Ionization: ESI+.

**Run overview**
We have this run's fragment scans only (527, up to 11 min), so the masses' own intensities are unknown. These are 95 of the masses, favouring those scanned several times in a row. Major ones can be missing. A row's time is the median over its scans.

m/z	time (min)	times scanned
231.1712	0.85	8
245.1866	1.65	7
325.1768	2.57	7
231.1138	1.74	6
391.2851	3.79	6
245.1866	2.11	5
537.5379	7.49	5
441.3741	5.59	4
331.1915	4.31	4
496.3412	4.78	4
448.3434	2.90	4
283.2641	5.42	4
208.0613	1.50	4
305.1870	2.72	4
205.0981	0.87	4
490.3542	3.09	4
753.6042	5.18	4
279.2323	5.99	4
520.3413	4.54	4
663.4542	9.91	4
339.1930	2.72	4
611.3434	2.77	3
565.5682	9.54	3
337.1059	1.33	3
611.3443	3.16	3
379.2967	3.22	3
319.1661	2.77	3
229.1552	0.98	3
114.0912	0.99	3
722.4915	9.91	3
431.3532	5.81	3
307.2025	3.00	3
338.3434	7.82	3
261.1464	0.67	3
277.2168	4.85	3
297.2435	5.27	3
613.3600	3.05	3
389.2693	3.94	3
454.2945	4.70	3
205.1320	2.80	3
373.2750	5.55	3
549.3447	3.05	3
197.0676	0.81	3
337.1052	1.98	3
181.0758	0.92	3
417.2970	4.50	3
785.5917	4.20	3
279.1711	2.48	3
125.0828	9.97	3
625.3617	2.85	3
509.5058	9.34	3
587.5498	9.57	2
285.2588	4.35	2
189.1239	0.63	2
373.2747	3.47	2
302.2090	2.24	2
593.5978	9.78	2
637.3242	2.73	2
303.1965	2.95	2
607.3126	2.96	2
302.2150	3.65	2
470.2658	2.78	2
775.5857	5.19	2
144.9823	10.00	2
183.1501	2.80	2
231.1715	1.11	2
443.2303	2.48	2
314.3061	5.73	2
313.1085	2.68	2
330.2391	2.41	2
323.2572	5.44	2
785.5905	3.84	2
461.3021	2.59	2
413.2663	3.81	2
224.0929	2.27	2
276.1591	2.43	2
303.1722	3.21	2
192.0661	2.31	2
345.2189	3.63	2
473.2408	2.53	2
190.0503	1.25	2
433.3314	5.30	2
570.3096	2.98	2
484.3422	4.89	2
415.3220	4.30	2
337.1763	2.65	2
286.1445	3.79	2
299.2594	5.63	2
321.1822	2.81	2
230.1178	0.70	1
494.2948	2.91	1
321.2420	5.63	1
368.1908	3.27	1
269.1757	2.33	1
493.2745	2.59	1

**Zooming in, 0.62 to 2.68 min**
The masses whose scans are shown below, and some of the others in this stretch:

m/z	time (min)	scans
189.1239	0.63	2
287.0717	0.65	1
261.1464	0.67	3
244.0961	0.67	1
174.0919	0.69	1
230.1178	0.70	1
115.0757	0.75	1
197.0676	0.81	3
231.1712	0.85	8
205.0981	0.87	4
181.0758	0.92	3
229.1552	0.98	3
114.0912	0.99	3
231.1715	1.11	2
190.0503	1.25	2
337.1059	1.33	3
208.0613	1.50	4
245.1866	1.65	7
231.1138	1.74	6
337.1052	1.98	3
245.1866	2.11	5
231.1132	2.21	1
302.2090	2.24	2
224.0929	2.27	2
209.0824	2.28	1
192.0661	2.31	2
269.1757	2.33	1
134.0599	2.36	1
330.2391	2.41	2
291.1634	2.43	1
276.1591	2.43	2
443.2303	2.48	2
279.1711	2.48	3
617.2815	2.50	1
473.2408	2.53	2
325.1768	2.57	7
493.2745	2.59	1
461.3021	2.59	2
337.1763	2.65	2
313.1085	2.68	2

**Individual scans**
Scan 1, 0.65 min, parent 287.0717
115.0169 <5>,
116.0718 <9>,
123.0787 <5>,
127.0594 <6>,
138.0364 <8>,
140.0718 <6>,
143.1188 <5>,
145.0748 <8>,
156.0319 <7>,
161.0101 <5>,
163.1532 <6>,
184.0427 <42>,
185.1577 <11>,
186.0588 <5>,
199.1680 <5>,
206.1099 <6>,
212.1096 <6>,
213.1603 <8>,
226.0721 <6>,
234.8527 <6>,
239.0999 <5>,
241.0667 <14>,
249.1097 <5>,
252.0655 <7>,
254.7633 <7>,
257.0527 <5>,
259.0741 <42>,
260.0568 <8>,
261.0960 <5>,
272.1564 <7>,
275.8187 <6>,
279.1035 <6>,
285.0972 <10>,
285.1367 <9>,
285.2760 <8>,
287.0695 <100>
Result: Precursor loses CH2O2 to 241.0667. No confident formula. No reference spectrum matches.

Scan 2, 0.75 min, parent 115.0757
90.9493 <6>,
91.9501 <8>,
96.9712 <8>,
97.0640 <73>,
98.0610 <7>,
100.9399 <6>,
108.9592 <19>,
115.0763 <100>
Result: C6H11O2+; most likely C6H10O2 as [M+H]+. No structure assigned.
Possible structures for C6H10O2 [M+H]+ (probability):
  Caprolactone, O=C1CCCCCO1, p=31%
  5-Hexanolide, CC1CCCC(=O)O1, p=4%
  Hexane-2,5-dione, CC(=O)CCC(C)=O, p=4%
  Gamma-Caprolactone, CCC1CCC(=O)O1, p=3%
  other, p=58%

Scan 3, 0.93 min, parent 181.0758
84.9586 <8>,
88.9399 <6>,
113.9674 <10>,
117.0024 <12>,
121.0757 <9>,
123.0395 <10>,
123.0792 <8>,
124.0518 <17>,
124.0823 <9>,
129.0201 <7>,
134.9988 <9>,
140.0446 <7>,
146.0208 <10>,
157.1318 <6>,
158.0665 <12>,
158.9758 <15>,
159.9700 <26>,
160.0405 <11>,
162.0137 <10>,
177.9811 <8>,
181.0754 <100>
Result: No confident formula. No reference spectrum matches.

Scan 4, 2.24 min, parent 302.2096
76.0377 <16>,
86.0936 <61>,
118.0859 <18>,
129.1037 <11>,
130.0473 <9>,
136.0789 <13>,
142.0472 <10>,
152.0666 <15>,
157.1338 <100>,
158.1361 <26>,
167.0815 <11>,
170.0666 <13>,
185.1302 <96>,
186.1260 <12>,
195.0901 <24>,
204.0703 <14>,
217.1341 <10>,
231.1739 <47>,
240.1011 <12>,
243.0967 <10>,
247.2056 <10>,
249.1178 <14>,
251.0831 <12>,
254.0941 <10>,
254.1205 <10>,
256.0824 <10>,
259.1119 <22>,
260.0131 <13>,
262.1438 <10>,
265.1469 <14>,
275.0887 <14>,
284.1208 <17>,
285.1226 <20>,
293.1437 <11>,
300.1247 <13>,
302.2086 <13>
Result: Composition C14H28N3O4+; not identified further. This scan alone may not settle the call. Some main peaks are unassigned, so the spectrum may be mixed.

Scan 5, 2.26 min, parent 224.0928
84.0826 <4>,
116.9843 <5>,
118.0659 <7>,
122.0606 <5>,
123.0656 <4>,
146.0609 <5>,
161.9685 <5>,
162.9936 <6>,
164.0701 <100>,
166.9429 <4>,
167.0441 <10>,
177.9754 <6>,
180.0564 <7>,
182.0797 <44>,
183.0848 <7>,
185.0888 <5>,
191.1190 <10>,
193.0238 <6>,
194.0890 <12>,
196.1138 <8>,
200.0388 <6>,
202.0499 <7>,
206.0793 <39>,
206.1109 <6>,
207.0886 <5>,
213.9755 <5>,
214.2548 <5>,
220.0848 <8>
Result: Assigned product ions: 182.0797 C9H12NO3+, 164.0701 C9H10NO2+, 122.0606 C7H8NO+, 118.0659 C8H8N+. C11H14NO4+; most likely C11H13NO4 as [M+H]+. No structure assigned.

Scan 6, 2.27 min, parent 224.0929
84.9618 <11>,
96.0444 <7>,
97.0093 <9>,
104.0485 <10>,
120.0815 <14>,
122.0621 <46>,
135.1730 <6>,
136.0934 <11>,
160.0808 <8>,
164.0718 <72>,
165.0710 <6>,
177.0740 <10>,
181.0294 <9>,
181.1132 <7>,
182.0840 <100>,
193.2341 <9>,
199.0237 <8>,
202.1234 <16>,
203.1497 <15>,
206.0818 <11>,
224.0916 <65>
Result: Precursor loses H2O to 206.0818, C2H4O2 to 164.0718. Composition C11H14NO4+; not identified further. This scan alone may not settle the call. Some main peaks are unassigned, so the spectrum may be mixed.

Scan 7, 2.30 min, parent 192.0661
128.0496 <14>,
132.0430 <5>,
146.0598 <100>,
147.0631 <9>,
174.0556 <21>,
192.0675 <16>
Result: Precursor loses H2O to 174.0556, CH2O2 to 146.0598, CH2O2 + H2O to 128.0496. Fragments: 174.0556 C10H8NO2+, 146.0598 C9H8NO+, 128.0496 C9H6N+. Likely (2-oxo-2,3-dihydro-1H-indol-3-yl)acetic acid, O=C(O)CC1C(O)=Nc2ccccc21 (C10H9NO3, [M+H]+). Likely class: Indoles and derivatives.
Possible structures for C10H9NO3 [M+H]+ (probability):
  (2-oxo-2,3-dihydro-1H-indol-3-yl)acetic acid, O=C(O)CC1C(O)=Nc2ccccc21, p=78%
  4-hydroxy-1,2-dihydroquinoline-2-carboxylic acid, O=C(O)C1C=C(O)c2ccccc2N1, p=3%
  other, p=19%

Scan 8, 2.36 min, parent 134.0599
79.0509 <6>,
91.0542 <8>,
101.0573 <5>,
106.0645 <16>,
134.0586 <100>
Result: Fragment formulas: 106.0645 C7H8N+, 91.0542 C7H7+. Composition C8H8NO+; not identified further.

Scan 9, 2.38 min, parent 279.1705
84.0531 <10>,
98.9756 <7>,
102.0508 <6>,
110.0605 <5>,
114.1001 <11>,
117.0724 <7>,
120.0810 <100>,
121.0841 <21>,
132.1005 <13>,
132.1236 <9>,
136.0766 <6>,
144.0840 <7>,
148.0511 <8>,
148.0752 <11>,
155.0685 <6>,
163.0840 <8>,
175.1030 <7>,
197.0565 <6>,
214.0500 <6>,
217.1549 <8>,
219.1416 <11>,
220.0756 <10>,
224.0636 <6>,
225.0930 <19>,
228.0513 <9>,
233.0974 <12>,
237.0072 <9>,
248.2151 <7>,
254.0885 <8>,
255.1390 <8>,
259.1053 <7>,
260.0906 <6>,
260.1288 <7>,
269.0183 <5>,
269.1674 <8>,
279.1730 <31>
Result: Fragment formulas: 148.0752 C9H10NO+, 136.0766 C8H10NO+, 120.0810 C8H10N+, 110.0605 C6H8NO+. Tentatively Phenylalanylisoleucine, CCC(C)C(NC(=O)C(N)Cc1ccccc1)C(=O)O or a related isomer (C15H22N2O3, [M+H]+). Likely class: Carboxylic acids and derivatives.

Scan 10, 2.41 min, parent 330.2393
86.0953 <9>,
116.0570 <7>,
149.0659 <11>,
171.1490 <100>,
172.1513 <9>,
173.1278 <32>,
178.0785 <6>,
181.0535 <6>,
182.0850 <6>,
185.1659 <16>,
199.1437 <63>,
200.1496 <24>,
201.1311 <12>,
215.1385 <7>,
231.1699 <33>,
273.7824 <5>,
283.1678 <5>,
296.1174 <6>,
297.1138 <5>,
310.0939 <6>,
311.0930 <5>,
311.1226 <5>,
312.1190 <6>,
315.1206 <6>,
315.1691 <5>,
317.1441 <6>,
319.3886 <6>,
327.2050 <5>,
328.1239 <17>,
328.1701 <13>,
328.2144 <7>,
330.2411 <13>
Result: Assigned product ions: 199.1437 C10H19N2O2+, 171.1490 C9H19N2O+. C16H32N3O4+; most likely C16H31N3O4 as [M+H]+. No structure assigned.
Possible structures for C16H31N3O4 [M+H]+ (probability):
  Val-Val-Ile, CCC(C)C(NC(=O)C(NC(=O)C(N)C(C)C)C(C)C)C(=O)O, p=23%
  COC(=O)C(NC(=O)C(NC(=O)C(N)C(C)C)C(C)C)C(C)C, p=4%
  Val-Val-Leu, CC(C)CC(NC(=O)C(NC(=O)C(N)C(C)C)C(C)C)C(=O)O, p=3%
  other, p=70%

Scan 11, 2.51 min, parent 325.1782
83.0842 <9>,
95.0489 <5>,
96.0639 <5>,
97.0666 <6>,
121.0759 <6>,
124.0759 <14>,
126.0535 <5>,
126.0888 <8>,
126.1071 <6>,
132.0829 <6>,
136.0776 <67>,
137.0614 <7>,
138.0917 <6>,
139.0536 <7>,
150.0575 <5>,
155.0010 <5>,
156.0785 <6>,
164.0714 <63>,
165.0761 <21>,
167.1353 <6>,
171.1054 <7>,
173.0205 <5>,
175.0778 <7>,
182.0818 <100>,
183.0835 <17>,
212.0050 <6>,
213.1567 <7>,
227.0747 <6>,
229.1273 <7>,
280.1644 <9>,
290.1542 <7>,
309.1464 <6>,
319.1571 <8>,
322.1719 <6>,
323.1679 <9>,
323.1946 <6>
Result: Ion formula probably C16H25N2O5+. This scan alone may not settle the call.

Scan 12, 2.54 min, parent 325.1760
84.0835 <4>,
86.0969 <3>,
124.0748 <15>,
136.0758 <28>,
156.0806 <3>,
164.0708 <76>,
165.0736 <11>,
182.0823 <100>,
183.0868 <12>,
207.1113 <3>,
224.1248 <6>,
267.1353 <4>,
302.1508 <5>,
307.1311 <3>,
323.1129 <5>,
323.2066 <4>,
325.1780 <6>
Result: Ion formula probably C16H25N2O5+. This scan alone may not settle the call.

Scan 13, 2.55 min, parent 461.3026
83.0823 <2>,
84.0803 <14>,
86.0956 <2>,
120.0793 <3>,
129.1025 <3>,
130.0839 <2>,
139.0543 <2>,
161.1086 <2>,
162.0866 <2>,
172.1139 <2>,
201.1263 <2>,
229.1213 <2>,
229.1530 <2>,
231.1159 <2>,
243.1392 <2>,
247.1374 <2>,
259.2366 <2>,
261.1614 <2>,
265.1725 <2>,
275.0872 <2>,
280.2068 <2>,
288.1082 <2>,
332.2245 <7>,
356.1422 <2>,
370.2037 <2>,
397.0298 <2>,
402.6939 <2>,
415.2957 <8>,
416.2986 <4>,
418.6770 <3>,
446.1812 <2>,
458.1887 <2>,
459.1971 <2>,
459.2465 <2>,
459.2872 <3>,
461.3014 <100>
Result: Precursor loses CH2O2 to 415.2957. Small ions: 129.1025 C6H13N2O+, 86.0956 C5H12N+, 84.0803 C5H10N+. No confident formula. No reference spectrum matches.

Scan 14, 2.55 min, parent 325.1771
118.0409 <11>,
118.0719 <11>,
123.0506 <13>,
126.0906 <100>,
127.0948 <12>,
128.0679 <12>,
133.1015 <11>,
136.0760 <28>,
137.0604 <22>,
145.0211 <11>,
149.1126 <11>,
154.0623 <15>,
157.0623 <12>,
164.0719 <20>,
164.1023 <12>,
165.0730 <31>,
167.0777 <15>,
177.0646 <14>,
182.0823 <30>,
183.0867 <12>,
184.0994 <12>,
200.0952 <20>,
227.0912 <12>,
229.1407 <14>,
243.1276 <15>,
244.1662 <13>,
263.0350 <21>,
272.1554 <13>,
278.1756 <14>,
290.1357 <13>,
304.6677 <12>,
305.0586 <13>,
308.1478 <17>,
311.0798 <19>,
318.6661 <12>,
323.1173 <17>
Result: Ion formula probably C16H25N2O5+. This scan alone may not settle the call.

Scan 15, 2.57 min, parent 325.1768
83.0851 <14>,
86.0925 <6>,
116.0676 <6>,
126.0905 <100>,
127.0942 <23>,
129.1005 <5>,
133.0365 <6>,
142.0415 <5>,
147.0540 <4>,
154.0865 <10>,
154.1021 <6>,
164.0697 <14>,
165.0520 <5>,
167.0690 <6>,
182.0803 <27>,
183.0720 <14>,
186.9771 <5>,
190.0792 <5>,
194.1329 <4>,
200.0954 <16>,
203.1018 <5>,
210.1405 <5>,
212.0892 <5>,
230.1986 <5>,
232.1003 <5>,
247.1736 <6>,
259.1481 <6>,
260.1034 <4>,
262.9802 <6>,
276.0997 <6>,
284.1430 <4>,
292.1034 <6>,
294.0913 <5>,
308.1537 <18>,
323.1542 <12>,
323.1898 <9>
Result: C16H25N2O5+; most likely C16H24N2O5 as [M+H]+. No structure assigned. This scan alone may not settle the call.

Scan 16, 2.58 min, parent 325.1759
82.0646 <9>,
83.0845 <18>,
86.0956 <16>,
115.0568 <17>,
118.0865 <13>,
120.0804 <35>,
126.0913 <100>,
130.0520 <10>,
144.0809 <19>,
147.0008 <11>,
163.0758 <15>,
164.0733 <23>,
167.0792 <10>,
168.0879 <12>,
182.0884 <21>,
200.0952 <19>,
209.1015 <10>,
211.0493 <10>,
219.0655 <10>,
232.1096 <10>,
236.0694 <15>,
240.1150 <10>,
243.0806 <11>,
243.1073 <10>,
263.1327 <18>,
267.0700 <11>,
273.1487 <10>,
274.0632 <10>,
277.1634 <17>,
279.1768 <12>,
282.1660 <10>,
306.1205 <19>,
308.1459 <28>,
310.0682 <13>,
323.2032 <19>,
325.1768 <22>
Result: Ion formula probably C16H25N2O5+. This scan alone may not settle the call.

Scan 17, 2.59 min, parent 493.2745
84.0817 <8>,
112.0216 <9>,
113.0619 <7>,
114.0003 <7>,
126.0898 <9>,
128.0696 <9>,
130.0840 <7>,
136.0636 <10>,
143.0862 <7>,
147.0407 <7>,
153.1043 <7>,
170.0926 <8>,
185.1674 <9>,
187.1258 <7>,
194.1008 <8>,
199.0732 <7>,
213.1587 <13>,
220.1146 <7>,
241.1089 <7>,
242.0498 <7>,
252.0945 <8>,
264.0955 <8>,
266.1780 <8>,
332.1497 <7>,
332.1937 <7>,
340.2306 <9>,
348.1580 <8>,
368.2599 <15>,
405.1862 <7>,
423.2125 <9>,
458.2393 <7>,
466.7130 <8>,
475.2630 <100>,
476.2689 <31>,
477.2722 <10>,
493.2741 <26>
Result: Precursor loses H2O to 475.2630. Small ions: 143.0862 C11H11+, 84.0817 C5H10N+. Ranked ion formulas (unconfirmed): C26H41N2O5S+ 0.13. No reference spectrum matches.

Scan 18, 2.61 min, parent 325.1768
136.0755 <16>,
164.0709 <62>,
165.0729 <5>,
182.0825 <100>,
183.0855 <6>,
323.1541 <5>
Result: Ion formula probably C16H25N2O5+. This scan alone may not settle the call.

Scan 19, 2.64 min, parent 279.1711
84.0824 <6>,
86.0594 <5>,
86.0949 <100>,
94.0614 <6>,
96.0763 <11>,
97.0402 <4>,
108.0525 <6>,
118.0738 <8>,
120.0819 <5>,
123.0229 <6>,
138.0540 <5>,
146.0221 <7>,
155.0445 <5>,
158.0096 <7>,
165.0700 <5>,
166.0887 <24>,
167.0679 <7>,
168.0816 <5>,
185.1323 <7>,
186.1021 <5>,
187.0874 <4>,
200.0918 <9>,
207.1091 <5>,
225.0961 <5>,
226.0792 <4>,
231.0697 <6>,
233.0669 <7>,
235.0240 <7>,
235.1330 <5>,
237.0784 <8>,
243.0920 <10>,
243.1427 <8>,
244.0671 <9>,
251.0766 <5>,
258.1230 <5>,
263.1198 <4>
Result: Fragments: 185.1323 C14H17+, 86.0594 C4H8NO+. Composition C15H23N2O3+; not identified further.

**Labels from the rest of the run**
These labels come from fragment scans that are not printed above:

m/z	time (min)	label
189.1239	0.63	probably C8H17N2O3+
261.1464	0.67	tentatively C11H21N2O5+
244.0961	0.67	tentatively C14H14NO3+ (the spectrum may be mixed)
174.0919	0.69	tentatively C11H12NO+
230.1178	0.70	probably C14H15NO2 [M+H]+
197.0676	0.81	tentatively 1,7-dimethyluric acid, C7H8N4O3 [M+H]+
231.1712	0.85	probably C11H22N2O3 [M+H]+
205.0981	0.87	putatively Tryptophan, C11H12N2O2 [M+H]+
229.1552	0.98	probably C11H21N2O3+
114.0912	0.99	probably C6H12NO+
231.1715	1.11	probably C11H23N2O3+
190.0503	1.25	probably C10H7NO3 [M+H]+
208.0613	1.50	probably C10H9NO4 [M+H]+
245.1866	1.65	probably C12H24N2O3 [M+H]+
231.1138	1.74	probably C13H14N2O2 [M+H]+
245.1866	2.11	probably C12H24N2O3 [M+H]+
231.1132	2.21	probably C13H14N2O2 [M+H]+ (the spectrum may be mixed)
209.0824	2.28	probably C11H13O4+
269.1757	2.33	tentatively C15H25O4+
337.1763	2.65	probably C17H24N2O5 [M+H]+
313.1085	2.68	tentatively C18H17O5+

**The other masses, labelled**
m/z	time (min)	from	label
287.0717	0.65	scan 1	unknown
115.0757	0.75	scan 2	probably C6H10O2 [M+H]+
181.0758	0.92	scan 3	unknown
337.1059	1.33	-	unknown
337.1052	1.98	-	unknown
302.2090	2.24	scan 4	probably C14H28N3O4+ (the spectrum may be mixed)
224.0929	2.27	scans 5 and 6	probably C11H13NO4 [M+H]+
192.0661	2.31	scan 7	likely (2-oxo-2,3-dihydro-1H-indol-3-yl)acetic acid, C10H9NO3 [M+H]+
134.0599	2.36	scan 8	C8H8NO+
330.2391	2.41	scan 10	probably C16H31N3O4 [M+H]+
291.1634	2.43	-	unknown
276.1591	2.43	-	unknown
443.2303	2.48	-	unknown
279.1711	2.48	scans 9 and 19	tentatively Phenylalanylisoleucine or an isomer, C15H22N2O3 [M+H]+
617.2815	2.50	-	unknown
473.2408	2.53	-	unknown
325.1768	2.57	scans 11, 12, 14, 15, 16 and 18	probably C16H24N2O5 [M+H]+
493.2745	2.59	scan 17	unknown
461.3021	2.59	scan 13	unknown